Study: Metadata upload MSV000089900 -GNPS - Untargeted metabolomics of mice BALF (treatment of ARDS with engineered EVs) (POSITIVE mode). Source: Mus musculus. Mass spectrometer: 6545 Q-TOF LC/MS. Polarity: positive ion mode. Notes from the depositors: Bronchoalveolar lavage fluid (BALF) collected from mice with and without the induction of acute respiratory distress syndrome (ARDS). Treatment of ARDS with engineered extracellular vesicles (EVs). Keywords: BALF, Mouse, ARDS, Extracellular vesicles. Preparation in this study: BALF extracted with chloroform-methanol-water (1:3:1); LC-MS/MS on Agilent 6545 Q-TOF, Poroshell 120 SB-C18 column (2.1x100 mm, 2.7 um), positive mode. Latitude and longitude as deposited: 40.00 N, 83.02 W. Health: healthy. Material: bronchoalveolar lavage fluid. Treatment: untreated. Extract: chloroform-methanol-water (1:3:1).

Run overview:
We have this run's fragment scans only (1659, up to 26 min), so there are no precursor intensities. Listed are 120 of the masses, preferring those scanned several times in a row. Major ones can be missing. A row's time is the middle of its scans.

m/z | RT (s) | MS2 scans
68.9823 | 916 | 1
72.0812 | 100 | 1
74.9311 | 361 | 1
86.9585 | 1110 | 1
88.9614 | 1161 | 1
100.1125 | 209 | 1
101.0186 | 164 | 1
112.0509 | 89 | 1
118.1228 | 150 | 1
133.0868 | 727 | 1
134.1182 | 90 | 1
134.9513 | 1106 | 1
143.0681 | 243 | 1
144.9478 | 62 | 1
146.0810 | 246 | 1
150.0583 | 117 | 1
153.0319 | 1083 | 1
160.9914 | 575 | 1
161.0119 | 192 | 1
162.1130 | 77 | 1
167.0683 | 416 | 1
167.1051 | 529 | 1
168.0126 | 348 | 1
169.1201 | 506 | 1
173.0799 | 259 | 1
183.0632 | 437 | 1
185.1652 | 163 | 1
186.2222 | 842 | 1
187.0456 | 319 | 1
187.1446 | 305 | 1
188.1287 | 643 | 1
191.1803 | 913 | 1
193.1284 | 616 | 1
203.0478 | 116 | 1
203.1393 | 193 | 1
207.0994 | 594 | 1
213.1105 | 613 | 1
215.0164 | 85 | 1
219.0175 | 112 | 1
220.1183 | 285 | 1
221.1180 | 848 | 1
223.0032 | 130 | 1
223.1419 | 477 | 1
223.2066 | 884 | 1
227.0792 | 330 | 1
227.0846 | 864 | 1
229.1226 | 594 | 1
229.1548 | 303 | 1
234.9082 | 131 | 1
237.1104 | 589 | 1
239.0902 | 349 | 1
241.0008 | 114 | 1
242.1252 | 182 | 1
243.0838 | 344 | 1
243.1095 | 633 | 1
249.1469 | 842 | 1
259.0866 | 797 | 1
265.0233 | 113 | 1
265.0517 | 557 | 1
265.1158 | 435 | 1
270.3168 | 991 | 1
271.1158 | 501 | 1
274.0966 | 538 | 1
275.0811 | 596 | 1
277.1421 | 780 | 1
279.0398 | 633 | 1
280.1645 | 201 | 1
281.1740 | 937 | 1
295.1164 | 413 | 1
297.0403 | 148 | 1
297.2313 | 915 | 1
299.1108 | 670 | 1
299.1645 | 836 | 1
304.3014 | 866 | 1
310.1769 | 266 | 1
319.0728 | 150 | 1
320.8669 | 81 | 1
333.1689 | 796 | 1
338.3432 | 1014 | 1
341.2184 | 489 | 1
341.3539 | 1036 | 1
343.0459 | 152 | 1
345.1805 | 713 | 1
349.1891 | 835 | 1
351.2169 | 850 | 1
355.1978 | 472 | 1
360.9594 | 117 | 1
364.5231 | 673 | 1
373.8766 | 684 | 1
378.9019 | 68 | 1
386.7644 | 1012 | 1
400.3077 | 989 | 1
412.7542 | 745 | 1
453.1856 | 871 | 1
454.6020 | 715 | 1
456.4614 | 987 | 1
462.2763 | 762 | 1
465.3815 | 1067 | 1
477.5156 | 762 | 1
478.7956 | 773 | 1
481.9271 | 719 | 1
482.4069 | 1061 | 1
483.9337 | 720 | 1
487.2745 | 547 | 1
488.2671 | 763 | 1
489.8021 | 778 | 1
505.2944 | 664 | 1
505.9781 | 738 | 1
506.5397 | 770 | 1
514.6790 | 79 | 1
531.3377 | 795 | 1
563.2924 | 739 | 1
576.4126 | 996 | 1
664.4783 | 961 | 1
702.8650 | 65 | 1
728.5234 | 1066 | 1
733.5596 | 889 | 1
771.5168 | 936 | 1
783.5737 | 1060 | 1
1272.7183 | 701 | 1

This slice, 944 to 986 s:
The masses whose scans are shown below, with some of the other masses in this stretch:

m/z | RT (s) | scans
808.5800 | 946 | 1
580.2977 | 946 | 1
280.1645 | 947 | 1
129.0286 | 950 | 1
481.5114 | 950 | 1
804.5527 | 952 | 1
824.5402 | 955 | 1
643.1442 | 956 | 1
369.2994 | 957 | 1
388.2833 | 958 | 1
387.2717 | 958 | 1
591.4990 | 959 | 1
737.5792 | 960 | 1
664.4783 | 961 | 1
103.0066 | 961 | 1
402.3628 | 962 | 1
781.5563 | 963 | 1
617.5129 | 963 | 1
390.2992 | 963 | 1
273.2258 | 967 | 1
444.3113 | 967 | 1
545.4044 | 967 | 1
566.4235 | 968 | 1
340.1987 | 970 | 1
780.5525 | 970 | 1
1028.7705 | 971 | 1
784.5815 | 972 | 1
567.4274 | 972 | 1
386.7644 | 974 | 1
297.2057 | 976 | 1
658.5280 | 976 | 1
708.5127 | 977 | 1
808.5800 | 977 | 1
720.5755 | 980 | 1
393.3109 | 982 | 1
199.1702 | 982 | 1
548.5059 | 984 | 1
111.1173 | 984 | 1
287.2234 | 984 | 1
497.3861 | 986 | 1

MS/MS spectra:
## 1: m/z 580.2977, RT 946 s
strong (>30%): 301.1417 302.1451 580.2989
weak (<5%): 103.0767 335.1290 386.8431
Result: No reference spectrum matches. Formula candidates: C26H46NO13+ 0.24.

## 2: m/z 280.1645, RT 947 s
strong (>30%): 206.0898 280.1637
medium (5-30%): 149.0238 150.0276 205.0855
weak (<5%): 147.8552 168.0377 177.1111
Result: Ion formula probably C16H23O4+. What was isolated is the M+1 isotope of that ion.

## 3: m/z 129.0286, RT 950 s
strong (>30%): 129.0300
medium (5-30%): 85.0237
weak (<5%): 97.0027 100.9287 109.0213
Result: Likely inorganic or metal-containing ion. This scan alone may not settle the call. Confidence 0.59.

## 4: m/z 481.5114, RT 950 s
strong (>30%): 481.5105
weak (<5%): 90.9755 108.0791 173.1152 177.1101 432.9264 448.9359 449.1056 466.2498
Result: Ion formula probably C31H65N2O+. This scan alone may not settle the call.

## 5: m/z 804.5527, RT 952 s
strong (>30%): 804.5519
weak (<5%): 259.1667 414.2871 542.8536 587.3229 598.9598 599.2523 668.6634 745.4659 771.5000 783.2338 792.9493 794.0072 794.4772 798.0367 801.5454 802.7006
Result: Composition C44H80NNaO8P+; not identified further. This scan alone may not settle the call.

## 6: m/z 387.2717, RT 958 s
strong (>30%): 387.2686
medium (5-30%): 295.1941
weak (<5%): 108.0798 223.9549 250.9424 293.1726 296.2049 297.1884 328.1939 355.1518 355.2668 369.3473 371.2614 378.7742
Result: Ion formula probably C19H40NaO6+. This ion alone may not settle the call.

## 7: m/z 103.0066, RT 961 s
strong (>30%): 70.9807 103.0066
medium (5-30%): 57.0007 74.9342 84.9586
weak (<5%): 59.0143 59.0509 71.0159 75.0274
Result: Likely inorganic or metal-containing ion. Confidence 0.80.

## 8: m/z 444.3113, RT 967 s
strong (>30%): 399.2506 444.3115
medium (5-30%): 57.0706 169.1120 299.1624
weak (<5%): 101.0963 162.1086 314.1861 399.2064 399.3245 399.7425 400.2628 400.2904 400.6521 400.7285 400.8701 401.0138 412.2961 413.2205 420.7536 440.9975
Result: Ion C20H47NO7P+, likely [M+NH4]+ of C20H43O7P; structure open. This scan alone may not settle the call. Confidence 0.73.
Peaks:
- 444.3115 C20H47NO7P+ (precursor)
- 399.2506 C18H40O7P+
- 299.1624 C12H28O6P+
- 57.0706 C4H9+

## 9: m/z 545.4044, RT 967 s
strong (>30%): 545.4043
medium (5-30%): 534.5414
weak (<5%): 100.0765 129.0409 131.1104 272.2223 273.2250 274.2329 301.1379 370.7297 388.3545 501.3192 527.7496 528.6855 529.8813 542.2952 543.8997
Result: Composition C28H58NaO8+; not identified further. This ion alone may not settle the call.

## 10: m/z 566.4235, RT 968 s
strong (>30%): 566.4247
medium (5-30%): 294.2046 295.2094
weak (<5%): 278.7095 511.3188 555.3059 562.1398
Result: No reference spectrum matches. Formula candidates: C29H61NO7P+ 0.10.

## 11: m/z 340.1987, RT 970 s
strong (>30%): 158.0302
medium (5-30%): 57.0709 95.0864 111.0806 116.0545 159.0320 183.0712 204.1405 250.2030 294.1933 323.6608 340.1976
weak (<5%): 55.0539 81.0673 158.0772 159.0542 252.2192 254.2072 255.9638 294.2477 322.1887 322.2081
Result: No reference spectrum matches. No confident formula. Precursor loses CH2O2 to 294.1933.

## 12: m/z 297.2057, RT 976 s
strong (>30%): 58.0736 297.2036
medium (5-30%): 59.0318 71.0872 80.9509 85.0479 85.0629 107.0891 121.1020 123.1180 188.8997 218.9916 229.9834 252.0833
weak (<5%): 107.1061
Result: Ion formula probably C15H30NaO4+. This ion alone may not settle the call. Much of the strong signal is not assigned to this ion.

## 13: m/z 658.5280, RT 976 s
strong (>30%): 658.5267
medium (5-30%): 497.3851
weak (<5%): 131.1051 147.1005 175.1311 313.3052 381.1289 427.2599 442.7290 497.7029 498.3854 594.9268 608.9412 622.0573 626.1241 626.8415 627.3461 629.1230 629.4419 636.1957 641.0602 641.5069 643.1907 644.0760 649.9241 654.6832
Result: Ion formula probably C37H72NO8+. Confidence 0.57.
Peaks:
- 658.5267 C37H72NO8+ (precursor)
- 497.3851 C29H53O6+
- 147.1005 C7H15O3+
Candidates for C37H68O8 [M+NH4]+, with the chance of each:
- 0.47 CCCCC(CC)C(=O)OCC(COC(=O)C(CC)CCCC)(COC(=O)C(CC)CCCC)COC(=O)C(CC)CCCC
- 0.53 not listed

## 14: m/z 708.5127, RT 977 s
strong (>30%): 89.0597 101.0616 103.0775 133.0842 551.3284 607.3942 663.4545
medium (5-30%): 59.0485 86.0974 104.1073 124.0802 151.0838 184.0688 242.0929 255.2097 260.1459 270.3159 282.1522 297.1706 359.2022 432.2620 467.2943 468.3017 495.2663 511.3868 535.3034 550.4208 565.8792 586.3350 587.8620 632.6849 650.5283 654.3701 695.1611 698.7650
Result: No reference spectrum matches. No confident formula. Precursor loses C2H7N to 663.4545.

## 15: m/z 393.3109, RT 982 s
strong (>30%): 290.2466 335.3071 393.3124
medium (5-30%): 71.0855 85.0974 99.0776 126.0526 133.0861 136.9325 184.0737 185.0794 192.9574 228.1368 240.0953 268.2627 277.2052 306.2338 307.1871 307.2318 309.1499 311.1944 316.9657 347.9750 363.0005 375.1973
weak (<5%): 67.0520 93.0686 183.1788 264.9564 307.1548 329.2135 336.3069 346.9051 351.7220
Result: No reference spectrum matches. Formula candidates: C23H41N2O3+ 0.13.

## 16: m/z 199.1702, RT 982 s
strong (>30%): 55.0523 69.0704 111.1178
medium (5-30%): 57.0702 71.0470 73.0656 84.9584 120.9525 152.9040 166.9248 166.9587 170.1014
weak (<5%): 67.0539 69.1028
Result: Composition C12H23O2+; not identified further. This scan alone may not settle the call. Confidence 0.98.
Peaks:
- 111.1178 C8H15+
- 73.0656 C4H9O+
- 69.0704 C5H9+
- 67.0539 C5H7+
- 57.0702 C4H9+
Candidates, with the chance of each:
- 0.14 CC(C)C(=O)OCC(C)(C)C(O)C(C)C as [M+H-H2O]+
- 0.06 (1-hydroxy-2,2,4-trimethylpentan-3-yl) 2-methylpropanoate, CC(C)C(=O)OC(C(C)C)C(C)(C)CO as [M+H-H2O]+
- 0.04 [(Z)-oct-5-enyl] 2-methylpropanoate, CCC=CCCCCOC(=O)C(C)C as [M+H]+
- 0.76 not listed

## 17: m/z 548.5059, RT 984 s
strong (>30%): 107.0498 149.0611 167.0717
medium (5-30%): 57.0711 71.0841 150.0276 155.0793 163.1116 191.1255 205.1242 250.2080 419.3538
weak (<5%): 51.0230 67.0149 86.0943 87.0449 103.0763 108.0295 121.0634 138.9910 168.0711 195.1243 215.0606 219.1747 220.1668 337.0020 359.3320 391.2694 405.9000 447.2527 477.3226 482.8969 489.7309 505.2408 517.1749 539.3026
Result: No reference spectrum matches. No confident formula.

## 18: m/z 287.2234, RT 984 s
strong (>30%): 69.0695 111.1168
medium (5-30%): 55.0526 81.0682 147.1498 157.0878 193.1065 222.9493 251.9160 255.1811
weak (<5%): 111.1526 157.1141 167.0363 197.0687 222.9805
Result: Ion C16H31O4+, likely [M+H]+ of C16H30O4; structure open. This scan alone may not settle the call. Confidence 0.80.
Peaks:
- 111.1168 C8H15+
- 69.0695 C5H9+
Candidates for C16H30O4 [M+H]+, with the chance of each:
- 0.13 2,2,4-Trimethyl-1,3-pentadienol diisobutyrate, CC(C)C(=O)OCC(C)(C)C(OC(=O)C(C)C)C(C)C
- 0.87 not listed

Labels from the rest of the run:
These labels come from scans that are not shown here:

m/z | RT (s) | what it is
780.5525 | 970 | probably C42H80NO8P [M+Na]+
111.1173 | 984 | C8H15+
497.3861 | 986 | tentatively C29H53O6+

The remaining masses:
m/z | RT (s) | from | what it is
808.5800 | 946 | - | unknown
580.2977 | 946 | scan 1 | unknown
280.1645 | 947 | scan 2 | perhaps an isotope peak of C16H23O4+
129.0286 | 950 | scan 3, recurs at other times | probably an inorganic or metal-containing ion (perhaps background, or a peak's tail)
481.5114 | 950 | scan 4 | tentatively C31H65N2O+
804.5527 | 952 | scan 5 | probably C44H80NNaO8P+
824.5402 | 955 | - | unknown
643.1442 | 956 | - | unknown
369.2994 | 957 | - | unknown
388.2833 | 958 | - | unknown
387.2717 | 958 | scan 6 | tentatively C19H40NaO6+
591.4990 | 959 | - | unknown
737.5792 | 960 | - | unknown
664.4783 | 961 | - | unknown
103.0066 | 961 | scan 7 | probably an inorganic or metal-containing ion
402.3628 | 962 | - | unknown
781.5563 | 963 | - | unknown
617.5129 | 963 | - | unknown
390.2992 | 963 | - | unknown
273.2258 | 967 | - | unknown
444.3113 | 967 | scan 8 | probably C20H43O7P [M+NH4]+
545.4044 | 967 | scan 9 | probably C28H58NaO8+
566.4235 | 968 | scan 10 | unknown
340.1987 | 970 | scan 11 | unknown
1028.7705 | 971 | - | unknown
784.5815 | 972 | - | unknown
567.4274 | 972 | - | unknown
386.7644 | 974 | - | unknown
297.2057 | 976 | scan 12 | tentatively C15H30NaO4+ (the spectrum may be mixed)
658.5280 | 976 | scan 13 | tentatively C37H72NO8+
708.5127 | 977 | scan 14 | unknown
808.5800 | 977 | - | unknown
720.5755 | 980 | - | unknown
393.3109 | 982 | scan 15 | unknown
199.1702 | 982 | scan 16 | probably C12H23O2+
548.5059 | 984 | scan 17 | unknown
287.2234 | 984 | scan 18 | probably C16H30O4 [M+H]+